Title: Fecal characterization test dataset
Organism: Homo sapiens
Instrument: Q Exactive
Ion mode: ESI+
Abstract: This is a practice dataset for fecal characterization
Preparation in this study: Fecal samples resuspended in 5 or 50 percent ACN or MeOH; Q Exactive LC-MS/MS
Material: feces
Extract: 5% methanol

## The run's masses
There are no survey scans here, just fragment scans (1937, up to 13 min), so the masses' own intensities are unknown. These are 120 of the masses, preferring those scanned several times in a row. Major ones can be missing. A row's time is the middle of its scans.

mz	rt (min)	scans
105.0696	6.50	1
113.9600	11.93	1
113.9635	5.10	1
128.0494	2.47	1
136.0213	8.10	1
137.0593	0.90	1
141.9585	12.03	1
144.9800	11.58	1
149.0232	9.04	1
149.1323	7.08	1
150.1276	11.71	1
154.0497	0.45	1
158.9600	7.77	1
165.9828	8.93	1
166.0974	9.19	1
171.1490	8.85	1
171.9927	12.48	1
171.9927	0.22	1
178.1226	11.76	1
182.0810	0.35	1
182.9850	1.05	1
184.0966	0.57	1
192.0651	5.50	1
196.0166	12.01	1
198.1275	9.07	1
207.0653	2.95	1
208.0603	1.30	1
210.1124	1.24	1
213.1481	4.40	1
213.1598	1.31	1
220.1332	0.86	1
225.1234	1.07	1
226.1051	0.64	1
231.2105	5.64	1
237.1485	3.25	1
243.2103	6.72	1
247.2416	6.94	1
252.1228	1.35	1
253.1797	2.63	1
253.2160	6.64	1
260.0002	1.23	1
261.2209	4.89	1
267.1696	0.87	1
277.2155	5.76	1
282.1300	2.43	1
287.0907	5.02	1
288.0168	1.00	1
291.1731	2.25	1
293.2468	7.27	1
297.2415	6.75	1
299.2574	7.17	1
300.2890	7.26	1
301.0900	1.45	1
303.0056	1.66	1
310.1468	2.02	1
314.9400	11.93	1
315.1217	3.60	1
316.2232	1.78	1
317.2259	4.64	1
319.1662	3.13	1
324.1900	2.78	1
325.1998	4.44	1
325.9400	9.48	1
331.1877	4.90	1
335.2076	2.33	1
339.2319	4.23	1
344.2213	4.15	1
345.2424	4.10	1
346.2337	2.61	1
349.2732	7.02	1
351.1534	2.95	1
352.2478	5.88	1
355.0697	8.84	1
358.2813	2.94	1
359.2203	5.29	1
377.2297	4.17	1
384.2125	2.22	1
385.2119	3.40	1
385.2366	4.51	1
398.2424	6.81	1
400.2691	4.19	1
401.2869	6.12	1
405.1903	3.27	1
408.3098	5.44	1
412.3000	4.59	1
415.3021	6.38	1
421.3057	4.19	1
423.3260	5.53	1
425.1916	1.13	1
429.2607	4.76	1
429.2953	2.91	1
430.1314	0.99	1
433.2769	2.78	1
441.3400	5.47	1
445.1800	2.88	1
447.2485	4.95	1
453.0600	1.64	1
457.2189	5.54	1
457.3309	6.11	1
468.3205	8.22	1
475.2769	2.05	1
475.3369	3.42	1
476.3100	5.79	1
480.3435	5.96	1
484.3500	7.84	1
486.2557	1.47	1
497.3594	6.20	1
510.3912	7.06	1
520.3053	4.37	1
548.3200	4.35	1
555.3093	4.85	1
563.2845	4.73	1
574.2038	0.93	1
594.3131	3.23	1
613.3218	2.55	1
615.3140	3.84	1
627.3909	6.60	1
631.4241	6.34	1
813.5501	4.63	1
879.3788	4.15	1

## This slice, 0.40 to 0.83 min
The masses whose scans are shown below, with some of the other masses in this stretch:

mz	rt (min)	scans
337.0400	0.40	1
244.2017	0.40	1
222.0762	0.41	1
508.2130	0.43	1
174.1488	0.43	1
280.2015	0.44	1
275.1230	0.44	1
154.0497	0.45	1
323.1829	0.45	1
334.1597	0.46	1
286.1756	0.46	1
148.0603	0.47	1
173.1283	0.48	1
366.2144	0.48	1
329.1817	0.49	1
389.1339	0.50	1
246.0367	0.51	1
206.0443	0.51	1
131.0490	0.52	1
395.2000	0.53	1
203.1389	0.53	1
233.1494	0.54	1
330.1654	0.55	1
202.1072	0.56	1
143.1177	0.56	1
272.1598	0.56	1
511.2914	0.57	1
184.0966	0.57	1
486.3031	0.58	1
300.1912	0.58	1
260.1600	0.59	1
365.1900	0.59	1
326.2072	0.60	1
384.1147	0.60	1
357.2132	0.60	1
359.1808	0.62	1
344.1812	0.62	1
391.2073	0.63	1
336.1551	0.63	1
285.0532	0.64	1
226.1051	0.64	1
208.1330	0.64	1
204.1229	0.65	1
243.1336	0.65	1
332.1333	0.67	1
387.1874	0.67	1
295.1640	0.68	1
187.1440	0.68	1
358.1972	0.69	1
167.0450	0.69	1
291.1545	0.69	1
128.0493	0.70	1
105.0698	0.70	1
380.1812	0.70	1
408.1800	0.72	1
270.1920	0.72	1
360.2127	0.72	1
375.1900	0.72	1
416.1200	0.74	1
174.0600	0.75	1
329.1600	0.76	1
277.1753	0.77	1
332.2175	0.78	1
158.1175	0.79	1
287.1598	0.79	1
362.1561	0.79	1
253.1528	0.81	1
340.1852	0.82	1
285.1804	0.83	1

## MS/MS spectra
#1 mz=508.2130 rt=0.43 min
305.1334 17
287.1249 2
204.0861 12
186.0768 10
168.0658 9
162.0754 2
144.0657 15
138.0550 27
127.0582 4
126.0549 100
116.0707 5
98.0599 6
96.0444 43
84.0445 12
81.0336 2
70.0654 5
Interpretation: C20H34N3O12+; most likely C20H33N3O12 as [M+H]+. No structure assigned.
Fragment ions:
305.1334: C12H21N2O7+
204.0861: C8H14NO5+
186.0768: C8H12NO4+
168.0658: C8H10NO3+
144.0657: C6H10NO3+
138.0550: C7H8NO2+
126.0549: C6H8NO2+
116.0707: C5H10NO2+
98.0599: C5H8NO+
96.0444: C5H6NO+
84.0445: C4H6NO+
70.0654: C4H8N+
Structure candidates, most likely first:
(NAG)(MUR)-A, CC(=O)NC1C(OC2C(CO)OC(O)C(N)C2OC(C)C(=O)NC(C)C(=O)O)OC(CO)C(O)C1O as [M+H-H2O]+, p=0.09
CC(=O)NC1C(O)OC(CO)C(O)C1OC(C)C(=O)NC(C)C(=O)NC(CCCC(=O)O)C(=O)O as [M+H]+ (in silico), p=0.05
CC(=O)NC1C(OC2C3COC(O3)C(N)C2OC(C)C(=O)NC(C)C(=O)O)OC(CO)C(O)C1O as [M+H]+ (in silico), p=0.04
(G)(NAM)-A, CC(=O)NC1C(O)OC(CO)C(OC2OC(CO)C(O)C(O)C2N)C1OC(C)C(=O)NC(C)C(=O)O as [M+H-H2O]+, p=0.03
other, p=0.79

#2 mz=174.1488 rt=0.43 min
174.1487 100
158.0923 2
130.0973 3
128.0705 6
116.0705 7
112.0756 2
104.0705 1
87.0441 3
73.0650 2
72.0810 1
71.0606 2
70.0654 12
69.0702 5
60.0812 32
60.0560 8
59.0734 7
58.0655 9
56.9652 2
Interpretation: The ion is C9H20NO2+.
Fragment ions:
174.1487: C9H20NO2+ (precursor)
116.0705: C5H10NO2+ loss of C4H10
112.0756: C6H10NO+
104.0705: C4H10NO2+ loss of C5H10
87.0441: C4H7O2+ loss of C5H13N
73.0650: C4H9O+
70.0654: C4H8N+
69.0702: C5H9+
60.0812: C3H10N+
58.0655: C3H8N+

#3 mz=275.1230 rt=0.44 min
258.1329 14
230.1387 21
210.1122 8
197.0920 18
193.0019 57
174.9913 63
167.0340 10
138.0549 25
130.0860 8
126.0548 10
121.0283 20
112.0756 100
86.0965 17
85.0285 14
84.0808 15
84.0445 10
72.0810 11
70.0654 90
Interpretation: C11H19N2O6+; most likely C11H18N2O6 as [M+H]+. No structure assigned.
Fragment ions:
197.0920: C9H13N2O3+ loss of C2H6O3
167.0340: C8H7O4+
138.0549: C7H8NO2+
130.0860: C6H12NO2+
126.0548: C6H8NO2+
121.0283: C7H5O2+
112.0756: C6H10NO+
86.0965: C5H12N+
85.0285: C4H5O2+
84.0808: C5H10N+
84.0445: C4H6NO+
72.0810: C4H10N+
70.0654: C4H8N+
Structure candidates for C11H18N2O6 [M+H]+, most likely first:
CC(=O)NCCCC(NC(=O)CCC(=O)O)C(=O)O (in silico), p=0.07
CC(=O)NC(CCCNC(=O)CCC(=O)O)C(=O)O (in silico), p=0.05
other, p=0.88

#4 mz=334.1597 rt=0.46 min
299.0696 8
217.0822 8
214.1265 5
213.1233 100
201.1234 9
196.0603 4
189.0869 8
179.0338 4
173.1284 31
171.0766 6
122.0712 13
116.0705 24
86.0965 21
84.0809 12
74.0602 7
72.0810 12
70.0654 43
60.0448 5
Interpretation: Low-mass fragments fit 173.1284 C8H17N2O2+, 171.0766 C7H11N2O3+, 122.0712 C6H8N3+, 116.0705 C5H10NO2+, 86.0965 C5H12N+, 84.0809 C5H10N+, 74.0602 C3H8NO+, 72.0810 C4H10N+, 70.0654 C4H8N+, 60.0448 C2H6NO+. Commonly read as 86.0965 (leucine or isoleucine immonium), 70.0654 (proline immonium), though other structures fit. No formula scored well. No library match.

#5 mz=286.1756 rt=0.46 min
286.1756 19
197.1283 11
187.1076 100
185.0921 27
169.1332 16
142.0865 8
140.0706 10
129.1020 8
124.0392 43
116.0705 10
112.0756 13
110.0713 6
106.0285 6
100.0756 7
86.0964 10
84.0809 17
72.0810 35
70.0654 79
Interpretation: C13H24N3O4+; most likely C13H23N3O4 as [M+H]+. No structure assigned.
Fragment ions:
286.1756: C13H24N3O4+ (precursor)
197.1283: C10H17N2O2+ loss of C3H7NO2
187.1076: C8H15N2O3+ loss of C5H9NO
185.0921: C8H13N2O3+
169.1332: C9H17N2O+
142.0865: C7H12NO2+
140.0706: C7H10NO2+
129.1020: C6H13N2O+
124.0392: C6H6NO2+
116.0705: C5H10NO2+
112.0756: C6H10NO+
110.0713: C5H8N3+
106.0285: C6H4NO+
100.0756: C5H10NO+
86.0964: C5H12N+
84.0809: C5H10N+
72.0810: C4H10N+
70.0654: C4H8N+

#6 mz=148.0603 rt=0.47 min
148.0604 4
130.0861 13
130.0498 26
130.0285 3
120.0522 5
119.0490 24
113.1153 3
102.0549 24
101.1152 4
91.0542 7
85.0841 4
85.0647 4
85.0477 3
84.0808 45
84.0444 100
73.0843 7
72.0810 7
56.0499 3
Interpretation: Tentative: glutamic acid (C5H9NO4, [M+H]+), NC(CCC(=O)O)C(=O)O, or a close isomer.
Fragment ions:
148.0604: C5H10NO4+ (precursor)
130.0498: C5H8NO3+ loss of H2O
102.0549: C4H8NO2+ loss of CH2O2
84.0444: C4H6NO+ loss of CH2O2 + H2O
56.0499: C3H6N+ loss of C2H4O4

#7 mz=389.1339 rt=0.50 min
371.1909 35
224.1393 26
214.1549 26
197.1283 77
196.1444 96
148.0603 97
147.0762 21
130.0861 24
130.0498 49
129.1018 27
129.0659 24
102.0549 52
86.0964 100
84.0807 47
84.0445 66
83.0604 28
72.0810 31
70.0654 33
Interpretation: Low-mass fragments fit 147.0762 C5H11N2O3+, 130.0861 C6H12NO2+, 130.0498 C5H8NO3+, 129.0659 C5H9N2O2+, 102.0549 C4H8NO2+, 86.0964 C5H12N+, 84.0807 C5H10N+, 84.0445 C4H6NO+, 83.0604 C4H7N2+, 72.0810 C4H10N+, 70.0654 C4H8N+. Commonly read as 86.0964 (leucine or isoleucine immonium), 84.0807 (lysine or pipecolate immonium), 84.0445 (glutamate or glutamine fragment), though other structures fit. No formula scored well. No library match.

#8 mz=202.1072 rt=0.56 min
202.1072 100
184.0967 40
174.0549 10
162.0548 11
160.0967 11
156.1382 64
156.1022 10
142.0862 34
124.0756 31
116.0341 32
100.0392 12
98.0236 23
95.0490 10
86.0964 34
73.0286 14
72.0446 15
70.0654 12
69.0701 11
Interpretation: [M+H-H2O]+ of C9H17NO5, probably pantothenic acid, CC(C)(CO)C(O)C(=O)NCCC(=O)O.
Fragment ions:
202.1072: C9H16NO4+ (precursor)
184.0967: C9H14NO3+ loss of H2O
160.0967: C7H14NO3+ loss of C2H2O
156.1022: C8H14NO2+ loss of CH2O2
142.0862: C7H12NO2+ loss of C2H4O2
124.0756: C7H10NO+ loss of C2H6O3
116.0341: C4H6NO3+ from *C(=O)NCCC(=O)O
100.0392: C4H6NO2+
98.0236: C4H4NO2+
95.0490: C6H7O+
86.0964: C5H12N+
73.0286: C3H5O2+
72.0446: C3H6NO+
70.0654: C4H8N+
69.0701: C5H9+
Structure candidates for C9H17NO5 [M+H-H2O]+, most likely first:
pantothenic acid, CC(C)(CO)C(O)C(=O)NCCC(=O)O, p=0.84
other, p=0.16

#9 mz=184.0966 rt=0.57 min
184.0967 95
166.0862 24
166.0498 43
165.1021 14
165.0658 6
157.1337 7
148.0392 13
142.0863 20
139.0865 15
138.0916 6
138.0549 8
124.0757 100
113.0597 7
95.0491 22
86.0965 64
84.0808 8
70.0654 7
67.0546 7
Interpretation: Appears at about the same time as scan 8, and together they fit one molecule, C9H17NO5, as [M+H-H2O]+ there and [M+H-2H2O]+ here. The ion is then C9H14NO3+.
Fragment ions:
184.0967: C9H14NO3+ (precursor)
166.0862: C9H12NO2+ loss of H2O
142.0863: C7H12NO2+ loss of C2H2O
138.0916: C8H12NO+ loss of CH2O2
138.0549: C7H8NO2+ loss of C2H6O
124.0757: C7H10NO+ loss of C2H4O2
113.0597: C6H9O2+ loss of C3H5NO
95.0491: C6H7O+ loss of C3H7NO2
86.0965: C5H12N+ loss of C4H2O3
84.0808: C5H10N+
70.0654: C4H8N+
67.0546: C5H7+

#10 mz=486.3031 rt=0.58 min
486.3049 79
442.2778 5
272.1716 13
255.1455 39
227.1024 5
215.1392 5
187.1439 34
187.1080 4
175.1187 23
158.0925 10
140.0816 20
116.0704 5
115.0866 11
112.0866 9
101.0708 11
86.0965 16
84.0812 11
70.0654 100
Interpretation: C21H40N7O6+; most likely C21H39N7O6 as [M+H]+. No structure assigned.
Fragment ions:
486.3049: C21H40N7O6+ (precursor)
442.2778: C19H36N7O5+ loss of C2H4O
272.1716: C11H22N5O3+
255.1455: C11H19N4O3+
227.1024: C10H15N2O4+
215.1392: C10H19N2O3+
187.1439: C9H19N2O2+
187.1080: C8H15N2O3+
175.1187: C6H15N4O2+
158.0925: C6H12N3O2+
140.0816: C6H10N3O+
116.0704: C5H10NO2+
115.0866: C5H11N2O+
112.0866: C5H10N3+
101.0708: C4H9N2O+
86.0965: C5H12N+
84.0812: C5H10N+
70.0654: C4H8N+

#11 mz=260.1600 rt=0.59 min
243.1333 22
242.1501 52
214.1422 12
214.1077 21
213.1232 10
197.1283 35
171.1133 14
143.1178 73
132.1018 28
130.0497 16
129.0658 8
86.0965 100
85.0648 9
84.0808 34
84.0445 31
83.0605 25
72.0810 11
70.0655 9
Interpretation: C11H22N3O4+; most likely C11H21N3O4 as [M+H]+. No structure assigned.
Fragment ions:
243.1333: C11H19N2O4+ loss of NH3
242.1501: C11H20N3O3+ loss of H2O
214.1077: C10H16NO4+ loss of CH6N2
213.1232: C10H17N2O3+ loss of CH5NO
197.1283: C10H17N2O2+ loss of CH5NO2
171.1133: C8H15N2O2+ loss of C3H7NO2
143.1178: C7H15N2O+
132.1018: C6H14NO2+
130.0497: C5H8NO3+
129.0658: C5H9N2O2+
86.0965: C5H12N+
85.0648: C5H9O+
84.0808: C5H10N+
84.0445: C4H6NO+
83.0605: C4H7N2+
72.0810: C4H10N+
70.0655: C4H8N+
Structure candidates for C11H21N3O4 [M+H]+, most likely first:
Gln-Ile, CCC(C)C(NC(=O)C(N)CCC(N)=O)C(=O)O, p=0.13
Gln-Leu, CC(C)CC(NC(=O)C(N)CCC(N)=O)C(=O)O, p=0.04
other, p=0.83

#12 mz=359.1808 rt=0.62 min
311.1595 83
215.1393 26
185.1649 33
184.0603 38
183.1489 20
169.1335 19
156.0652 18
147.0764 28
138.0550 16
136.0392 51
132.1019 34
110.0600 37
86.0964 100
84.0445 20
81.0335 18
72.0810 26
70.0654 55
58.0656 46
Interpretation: C16H27N2O7+; most likely C16H26N2O7 as [M+H]+. No structure assigned.
Fragment ions:
311.1595: C15H23N2O5+ loss of CH4O2
215.1393: C10H19N2O3+
185.1649: C10H21N2O+
184.0603: C8H10NO4+
183.1489: C10H19N2O+
169.1335: C9H17N2O+
156.0652: C7H10NO3+
147.0764: C5H11N2O3+
138.0550: C7H8NO2+
136.0392: C7H6NO2+
132.1019: C6H14NO2+
110.0600: C6H8NO+
86.0964: C5H12N+
84.0445: C4H6NO+
81.0335: C5H5O+
72.0810: C4H10N+
70.0654: C4H8N+
58.0656: C3H8N+

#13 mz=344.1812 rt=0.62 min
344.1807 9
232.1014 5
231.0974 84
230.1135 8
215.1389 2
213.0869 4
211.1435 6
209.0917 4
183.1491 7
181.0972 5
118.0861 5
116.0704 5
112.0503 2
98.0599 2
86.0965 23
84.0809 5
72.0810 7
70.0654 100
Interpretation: C15H26N3O6+; most likely C15H25N3O6 as [M+H]+. No structure assigned.
Fragment ions:
344.1807: C15H26N3O6+ (precursor)
231.0974: C9H15N2O5+
230.1135: C9H16N3O4+
211.1435: C11H19N2O2+
183.1491: C10H19N2O+
181.0972: C9H13N2O2+
118.0861: C5H12NO2+
116.0704: C5H10NO2+
86.0965: C5H12N+
84.0809: C5H10N+
72.0810: C4H10N+
70.0654: C4H8N+
Structure candidates for C15H25N3O6 [M+H]+, most likely first:
Ile-Asp-Pro, CCC(C)C(N)C(=O)NC(CC(=O)O)C(=O)N1CCCC1C(=O)O, p=0.49
Leu-Asp-Pro, CC(C)CC(N)C(=O)NC(CC(=O)O)C(=O)N1CCCC1C(=O)O, p=0.11
other, p=0.40

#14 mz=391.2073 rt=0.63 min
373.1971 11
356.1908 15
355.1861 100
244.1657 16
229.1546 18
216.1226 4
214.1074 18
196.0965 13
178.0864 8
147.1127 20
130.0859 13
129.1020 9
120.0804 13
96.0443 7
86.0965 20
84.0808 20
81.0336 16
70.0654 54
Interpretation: C17H31N2O8+; most likely C17H30N2O8 as [M+H]+. No structure assigned.
Fragment ions:
373.1971: C17H29N2O7+ loss of H2O
355.1861: C17H27N2O6+ loss of 2 H2O
229.1546: C11H21N2O3+
216.1226: C10H18NO4+
214.1074: C10H16NO4+
196.0965: C10H14NO3+
178.0864: C10H12NO2+
147.1127: C6H15N2O2+
130.0859: C6H12NO2+
129.1020: C6H13N2O+
120.0804: C8H10N+
96.0443: C5H6NO+
86.0965: C5H12N+
84.0808: C5H10N+
81.0336: C5H5O+
70.0654: C4H8N+

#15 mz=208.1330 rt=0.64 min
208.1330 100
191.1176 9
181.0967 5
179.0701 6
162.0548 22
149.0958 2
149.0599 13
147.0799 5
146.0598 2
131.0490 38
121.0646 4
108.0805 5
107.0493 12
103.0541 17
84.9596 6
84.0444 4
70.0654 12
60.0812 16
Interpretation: The ion is C12H18NO2+.
Fragment ions:
208.1330: C12H18NO2+ (precursor)
149.0958: C10H13O+ loss of C2H5NO
149.0599: C9H9O2+ loss of C3H9N
147.0799: C10H11O+ loss of C2H7NO
146.0598: C9H8NO+
131.0490: C9H7O+
121.0646: C8H9O+ loss of C4H9NO
108.0805: C7H10N+
107.0493: C7H7O+
103.0541: C8H7+
84.0444: C4H6NO+
70.0654: C4H8N+
60.0812: C3H10N+

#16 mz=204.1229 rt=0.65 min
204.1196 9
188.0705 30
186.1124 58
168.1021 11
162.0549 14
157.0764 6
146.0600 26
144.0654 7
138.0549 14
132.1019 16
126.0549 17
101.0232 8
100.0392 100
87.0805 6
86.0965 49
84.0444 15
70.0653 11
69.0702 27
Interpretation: The ion is C9H18NO4+.
Fragment ions:
186.1124: C9H16NO3+ loss of H2O
168.1021: C9H14NO2+ loss of 2 H2O
144.0654: C6H10NO3+ loss of C3H8O
138.0549: C7H8NO2+
132.1019: C6H14NO2+ loss of C3H4O2
126.0549: C6H8NO2+
101.0232: C4H5O3+
100.0392: C4H6NO2+
87.0805: C5H11O+
86.0965: C5H12N+
84.0444: C4H6NO+
70.0653: C4H8N+
69.0702: C5H9+

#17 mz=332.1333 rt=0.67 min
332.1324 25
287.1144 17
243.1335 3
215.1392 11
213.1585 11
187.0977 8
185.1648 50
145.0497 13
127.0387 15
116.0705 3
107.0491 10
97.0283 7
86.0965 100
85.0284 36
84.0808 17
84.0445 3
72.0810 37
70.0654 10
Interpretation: The ion is C14H22NO8+.
Fragment ions:
332.1324: C14H22NO8+ (precursor)
145.0497: C6H9O4+
127.0387: C6H7O3+
107.0491: C7H7O+
97.0283: C5H5O2+
85.0284: C4H5O2+

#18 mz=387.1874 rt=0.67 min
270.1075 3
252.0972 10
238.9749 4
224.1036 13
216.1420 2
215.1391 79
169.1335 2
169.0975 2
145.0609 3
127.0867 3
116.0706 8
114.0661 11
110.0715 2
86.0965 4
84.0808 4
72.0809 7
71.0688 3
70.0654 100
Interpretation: C16H27N4O7+; most likely C16H26N4O7 as [M+H]+. No structure assigned.
Fragment ions:
252.0972: C11H14N3O4+
224.1036: C10H14N3O3+
215.1391: C10H19N2O3+
116.0706: C5H10NO2+
114.0661: C4H8N3O+
86.0965: C5H12N+
72.0809: C4H10N+
70.0654: C4H8N+
Structure candidates for C16H26N4O7 [M+H]+, most likely first:
CC(C)C(NC(=O)C1CCCN1C(=O)CNC(=O)C(N)CC(=O)O)C(=O)O (in silico), p=0.19
other, p=0.81

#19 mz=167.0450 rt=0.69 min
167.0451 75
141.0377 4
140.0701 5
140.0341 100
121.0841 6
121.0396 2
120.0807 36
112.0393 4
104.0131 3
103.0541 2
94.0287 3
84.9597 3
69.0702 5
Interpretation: C7H7N2O3+; most likely C7H6N2O3 as [M+H]+. No structure assigned. Likely class: Pyridines and derivatives.
Fragment ions:
167.0451: C7H7N2O3+ (precursor)
140.0341: C6H6NO3+ loss of HCN

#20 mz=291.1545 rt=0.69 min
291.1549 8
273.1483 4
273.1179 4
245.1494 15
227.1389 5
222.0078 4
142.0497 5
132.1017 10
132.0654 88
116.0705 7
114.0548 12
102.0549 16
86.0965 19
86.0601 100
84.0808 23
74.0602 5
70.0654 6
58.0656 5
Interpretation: C12H23N2O6+; most likely C12H22N2O6 as [M+H]+. No structure assigned.
Fragment ions:
291.1549: C12H23N2O6+ (precursor)
245.1494: C11H21N2O4+ loss of CH2O2
227.1389: C11H19N2O3+ loss of CH2O2 + H2O
142.0497: C6H8NO3+
132.1017: C6H14NO2+
132.0654: C5H10NO3+
116.0705: C5H10NO2+
114.0548: C5H8NO2+
102.0549: C4H8NO2+
86.0965: C5H12N+
86.0601: C4H8NO+
84.0808: C5H10N+
74.0602: C3H8NO+
70.0654: C4H8N+
58.0656: C3H8N+
Structure candidates for C12H22N2O6 [M+H]+, most likely first:
CCC(C)C(NC(=O)CNC(C(=O)O)C(C)O)C(=O)O (in silico), p=0.07
CC(C)CC(NC(=O)CNC(C(=O)O)C(C)O)C(=O)O (in silico), p=0.06
other, p=0.87

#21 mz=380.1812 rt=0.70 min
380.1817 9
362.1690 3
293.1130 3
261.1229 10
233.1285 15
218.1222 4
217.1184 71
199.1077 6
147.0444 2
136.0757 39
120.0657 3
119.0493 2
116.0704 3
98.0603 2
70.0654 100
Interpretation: C18H26N3O6+; most likely C18H25N3O6 as [M+H]+. No structure assigned.
Fragment ions:
380.1817: C18H26N3O6+ (precursor)
261.1229: C14H17N2O3+
233.1285: C13H17N2O2+
217.1184: C9H17N2O4+
199.1077: C9H15N2O3+
136.0757: C8H10NO+
70.0654: C4H8N+
Structure candidates for C18H25N3O6 [M+H]+, most likely first:
Tyr-Pro-Thr, CC(O)C(NC(=O)C1CCCN1C(=O)C(N)Cc1ccc(O)cc1)C(=O)O, p=0.49
Thr-Pro-Tyr, CC(O)C(N)C(=O)N1CCCC1C(=O)NC(Cc1ccc(O)cc1)C(=O)O, p=0.04
other, p=0.47

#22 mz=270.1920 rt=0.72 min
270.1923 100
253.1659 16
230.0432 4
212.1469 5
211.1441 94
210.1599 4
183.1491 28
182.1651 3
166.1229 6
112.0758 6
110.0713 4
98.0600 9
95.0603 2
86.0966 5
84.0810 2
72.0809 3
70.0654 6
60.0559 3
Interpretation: C12H24N5O2+; most likely C12H23N5O2 as [M+H]+. No structure assigned.
Fragment ions:
270.1923: C12H24N5O2+ (precursor)
253.1659: C12H21N4O2+ loss of NH3
211.1441: C11H19N2O2+ loss of CH5N3
210.1599: C11H20N3O+ loss of CH4N2O
183.1491: C10H19N2O+ loss of C2H5N3O
166.1229: C10H16NO+
112.0758: C6H10NO+
110.0713: C5H8N3+
98.0600: C5H8NO+
86.0966: C5H12N+
70.0654: C4H8N+
Structure candidates for C12H23N5O2 [M+H]+, most likely first:
cyclo(L-Leu-Arg), CC(C)CC1NC(=O)C(CCCNC(=N)N)NC1=O, p=0.44
CCC(C)C1NC(=O)C(CCCNC(=N)N)NC1=O (in silico), p=0.07
other, p=0.49

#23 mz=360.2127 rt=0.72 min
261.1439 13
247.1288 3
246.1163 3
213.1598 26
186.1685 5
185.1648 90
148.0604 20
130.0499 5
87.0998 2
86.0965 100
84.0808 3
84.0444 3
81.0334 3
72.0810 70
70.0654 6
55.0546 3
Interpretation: C16H30N3O6+; most likely C16H29N3O6 as [M+H]+. No structure assigned.
Fragment ions:
261.1439: C11H21N2O5+ loss of C5H9NO
213.1598: C11H21N2O2+
185.1648: C10H21N2O+
148.0604: C5H10NO4+
130.0499: C5H8NO3+
86.0965: C5H12N+
72.0810: C4H10N+
70.0654: C4H8N+
Structure candidates for C16H29N3O6 [M+H]+, most likely first:
Ile-Val-Glu, CCC(C)C(N)C(=O)NC(C(=O)NC(CCC(=O)O)C(=O)O)C(C)C, p=0.48
Leu-Val-Glu, CC(C)CC(N)C(=O)NC(C(=O)NC(CCC(=O)O)C(=O)O)C(C)C, p=0.06
Val-Ile-Glu, CCC(C)C(NC(=O)C(N)C(C)C)C(=O)NC(CCC(=O)O)C(=O)O, p=0.04
other, p=0.42

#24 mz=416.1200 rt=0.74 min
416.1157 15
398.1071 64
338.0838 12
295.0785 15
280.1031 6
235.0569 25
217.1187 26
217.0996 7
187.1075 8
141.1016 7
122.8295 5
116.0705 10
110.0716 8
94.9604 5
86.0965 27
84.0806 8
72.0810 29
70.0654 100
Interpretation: Low-mass fragments fit 116.0705 C5H10NO2+, 86.0965 C5H12N+, 84.0806 C5H10N+, 72.0810 C4H10N+, 70.0654 C4H8N+. Commonly read as 86.0965 (leucine or isoleucine immonium), 70.0654 (proline immonium), though other structures fit. No formula scored well. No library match.

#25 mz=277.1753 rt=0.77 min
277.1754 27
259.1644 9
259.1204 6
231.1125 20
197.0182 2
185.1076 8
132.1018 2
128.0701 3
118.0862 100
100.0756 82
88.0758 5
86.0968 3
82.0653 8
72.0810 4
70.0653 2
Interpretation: C12H25N2O5+; most likely C12H24N2O5 as [M+H]+. No structure assigned. Likely class: Carboxylic acids and derivatives.
Fragment ions:
277.1754: C12H25N2O5+ (precursor)
259.1644: C12H23N2O4+ loss of H2O
118.0862: C5H12NO2+
100.0756: C5H10NO+
88.0758: C4H10NO+
82.0653: C5H8N+

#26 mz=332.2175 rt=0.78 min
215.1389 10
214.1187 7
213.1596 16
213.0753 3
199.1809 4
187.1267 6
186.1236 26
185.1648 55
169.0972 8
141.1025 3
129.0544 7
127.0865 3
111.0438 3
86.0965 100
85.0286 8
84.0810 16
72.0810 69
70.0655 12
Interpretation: C15H30N3O5+; most likely C15H29N3O5 as [M+H]+. No structure assigned.
Fragment ions:
215.1389: C10H19N2O3+
214.1187: C9H16N3O3+
213.1596: C11H21N2O2+
186.1236: C8H16N3O2+
185.1648: C10H21N2O+
169.0972: C8H13N2O2+
129.0544: C6H9O3+
86.0965: C5H12N+
85.0286: C4H5O2+
84.0810: C5H10N+
72.0810: C4H10N+
70.0655: C4H8N+
Structure candidates for C15H29N3O5 [M+H]+, most likely first:
Leu-Val-Thr, CC(C)CC(N)C(=O)NC(C(=O)NC(C(=O)O)C(C)O)C(C)C, p=0.09
Ile-Val-Thr, CCC(C)C(N)C(=O)NC(C(=O)NC(C(=O)O)C(C)O)C(C)C, p=0.03
other, p=0.88

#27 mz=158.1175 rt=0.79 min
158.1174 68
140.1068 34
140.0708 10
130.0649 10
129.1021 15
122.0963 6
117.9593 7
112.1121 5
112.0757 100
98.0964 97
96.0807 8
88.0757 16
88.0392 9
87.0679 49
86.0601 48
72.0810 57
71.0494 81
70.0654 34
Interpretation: The ion is C8H16NO2+.
Fragment ions:
158.1174: C8H16NO2+ (precursor)
140.1068: C8H14NO+ loss of H2O
122.0963: C8H12N+ loss of 2 H2O
112.1121: C7H14N+ loss of CH2O2
112.0757: C6H10NO+ loss of C2H6O
98.0964: C6H12N+ loss of C2H4O2
96.0807: C6H10N+ loss of C2H6O2
88.0757: C4H10NO+ loss of C4H6O
88.0392: C3H6NO2+ loss of C5H10
86.0601: C4H8NO+ loss of C4H8O
72.0810: C4H10N+ loss of C4H6O2
71.0494: C4H7O+ loss of C4H9NO
70.0654: C4H8N+ loss of C4H8O2

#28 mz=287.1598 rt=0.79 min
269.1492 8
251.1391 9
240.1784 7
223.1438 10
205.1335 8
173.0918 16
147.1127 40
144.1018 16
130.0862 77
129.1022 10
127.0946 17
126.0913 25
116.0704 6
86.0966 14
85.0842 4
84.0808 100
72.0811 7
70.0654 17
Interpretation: C13H23N2O5+; most likely C13H22N2O5 as [M+H]+. No structure assigned.
Fragment ions:
269.1492: C13H21N2O4+ loss of H2O
251.1391: C13H19N2O3+ loss of 2 H2O
223.1438: C12H19N2O2+ loss of CH2O2 + H2O
205.1335: C12H17N2O+
173.0918: C7H13N2O3+
147.1127: C6H15N2O2+
144.1018: C7H14NO2+
130.0862: C6H12NO2+
129.1022: C6H13N2O+
126.0913: C7H12NO+
116.0704: C5H10NO2+
86.0966: C5H12N+
84.0808: C5H10N+
72.0811: C4H10N+
70.0654: C4H8N+

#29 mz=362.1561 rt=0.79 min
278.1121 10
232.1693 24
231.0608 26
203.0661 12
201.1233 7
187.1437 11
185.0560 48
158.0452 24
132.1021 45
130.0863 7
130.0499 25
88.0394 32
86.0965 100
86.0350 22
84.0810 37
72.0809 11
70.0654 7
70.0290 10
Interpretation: C14H24N3O8+; most likely C14H23N3O8 as [M+H]+. No structure assigned.
Fragment ions:
231.0608: C8H11N2O6+
203.0661: C7H11N2O5+
201.1233: C9H17N2O3+
187.1437: C9H19N2O2+
185.0560: C7H9N2O4+
158.0452: C6H8NO4+
132.1021: C6H14NO2+
130.0863: C6H12NO2+
130.0499: C5H8NO3+
88.0394: C3H6NO2+
86.0965: C5H12N+
84.0810: C5H10N+
72.0809: C4H10N+
70.0654: C4H8N+
70.0290: C3H4NO+
Structure candidates for C14H23N3O8 [M+H]+, most likely first:
Asp-Asp-Ile, CCC(C)C(NC(=O)C(CC(=O)O)NC(=O)C(N)CC(=O)O)C(=O)O, p=0.31
Asp-Asp-Leu, CC(C)CC(NC(=O)C(CC(=O)O)NC(=O)C(N)CC(=O)O)C(=O)O, p=0.12
other, p=0.57

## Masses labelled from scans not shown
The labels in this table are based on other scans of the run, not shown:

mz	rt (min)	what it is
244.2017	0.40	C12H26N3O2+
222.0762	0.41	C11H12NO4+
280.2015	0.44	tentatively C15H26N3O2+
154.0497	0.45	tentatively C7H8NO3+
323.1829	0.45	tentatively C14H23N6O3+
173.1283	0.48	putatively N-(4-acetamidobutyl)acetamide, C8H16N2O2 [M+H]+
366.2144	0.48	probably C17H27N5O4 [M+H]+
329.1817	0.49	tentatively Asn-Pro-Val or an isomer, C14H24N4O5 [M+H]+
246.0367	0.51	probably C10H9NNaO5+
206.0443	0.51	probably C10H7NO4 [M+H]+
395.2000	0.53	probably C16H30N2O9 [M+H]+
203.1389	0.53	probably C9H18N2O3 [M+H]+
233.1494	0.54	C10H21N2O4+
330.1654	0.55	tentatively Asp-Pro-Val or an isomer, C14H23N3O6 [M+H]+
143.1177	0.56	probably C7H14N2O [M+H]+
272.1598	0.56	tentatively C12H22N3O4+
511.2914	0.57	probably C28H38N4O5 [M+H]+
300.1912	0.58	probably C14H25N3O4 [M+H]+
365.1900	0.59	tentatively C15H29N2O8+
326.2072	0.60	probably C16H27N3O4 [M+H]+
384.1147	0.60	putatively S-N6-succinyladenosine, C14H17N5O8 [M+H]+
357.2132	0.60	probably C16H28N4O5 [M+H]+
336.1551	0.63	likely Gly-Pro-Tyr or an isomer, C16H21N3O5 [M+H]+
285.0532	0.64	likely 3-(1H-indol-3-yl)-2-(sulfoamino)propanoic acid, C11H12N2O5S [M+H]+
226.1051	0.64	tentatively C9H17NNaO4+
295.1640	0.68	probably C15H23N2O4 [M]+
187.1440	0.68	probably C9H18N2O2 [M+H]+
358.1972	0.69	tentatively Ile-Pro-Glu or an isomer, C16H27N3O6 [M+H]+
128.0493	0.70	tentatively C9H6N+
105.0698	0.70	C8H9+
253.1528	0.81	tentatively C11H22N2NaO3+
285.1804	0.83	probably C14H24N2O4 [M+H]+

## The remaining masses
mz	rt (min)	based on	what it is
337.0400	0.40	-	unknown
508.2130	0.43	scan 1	probably C20H33N3O12 [M+H]+
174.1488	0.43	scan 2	C9H20NO2+
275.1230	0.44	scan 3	probably C11H18N2O6 [M+H]+
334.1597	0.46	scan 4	unknown
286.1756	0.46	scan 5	probably C13H23N3O4 [M+H]+
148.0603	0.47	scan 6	tentatively glutamic acid or an isomer, C5H9NO4 [M+H]+
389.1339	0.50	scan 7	unknown
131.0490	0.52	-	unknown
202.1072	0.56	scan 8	likely pantothenic acid, C9H17NO5 [M+H-H2O]+
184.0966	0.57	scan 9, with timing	probably [M+H-2H2O]+ of the molecule that gives 202.1072 (likely pantothenic acid)
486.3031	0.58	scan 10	probably C21H39N7O6 [M+H]+
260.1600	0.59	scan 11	probably C11H21N3O4 [M+H]+
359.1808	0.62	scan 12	probably C16H26N2O7 [M+H]+
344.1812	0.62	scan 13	probably C15H25N3O6 [M+H]+
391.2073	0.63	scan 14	probably C17H30N2O8 [M+H]+
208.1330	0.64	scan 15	C12H18NO2+
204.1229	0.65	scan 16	C9H18NO4+
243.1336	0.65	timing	probably [M+H-NH3]+ of the molecule that gives 260.1600 (C11H21N3O4)
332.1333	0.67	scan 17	C14H22NO8+
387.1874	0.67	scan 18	probably C16H26N4O7 [M+H]+
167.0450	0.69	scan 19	probably C7H6N2O3 [M+H]+
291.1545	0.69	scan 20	probably C12H22N2O6 [M+H]+
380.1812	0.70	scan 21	probably C18H25N3O6 [M+H]+
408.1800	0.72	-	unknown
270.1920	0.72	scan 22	probably C12H23N5O2 [M+H]+
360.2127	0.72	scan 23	probably C16H29N3O6 [M+H]+
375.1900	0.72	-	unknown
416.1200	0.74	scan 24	unknown
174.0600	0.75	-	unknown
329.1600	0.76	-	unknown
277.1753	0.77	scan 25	probably C12H24N2O5 [M+H]+
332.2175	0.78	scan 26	probably C15H29N3O5 [M+H]+
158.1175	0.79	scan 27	C8H16NO2+
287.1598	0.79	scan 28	probably C13H22N2O5 [M+H]+
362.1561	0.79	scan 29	probably C14H23N3O8 [M+H]+
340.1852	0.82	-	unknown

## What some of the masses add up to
- At 0.56 min, 2 masses probably come from one molecule, likely pantothenic acid (C9H17NO5): 202.1072 [M+H-H2O]+ and 184.0966 [M+H-2H2O]+.
- At 0.59 min, 2 masses probably come from one molecule, C11H21N3O4: 260.1600 [M+H]+ and 243.1336 [M+H-NH3]+.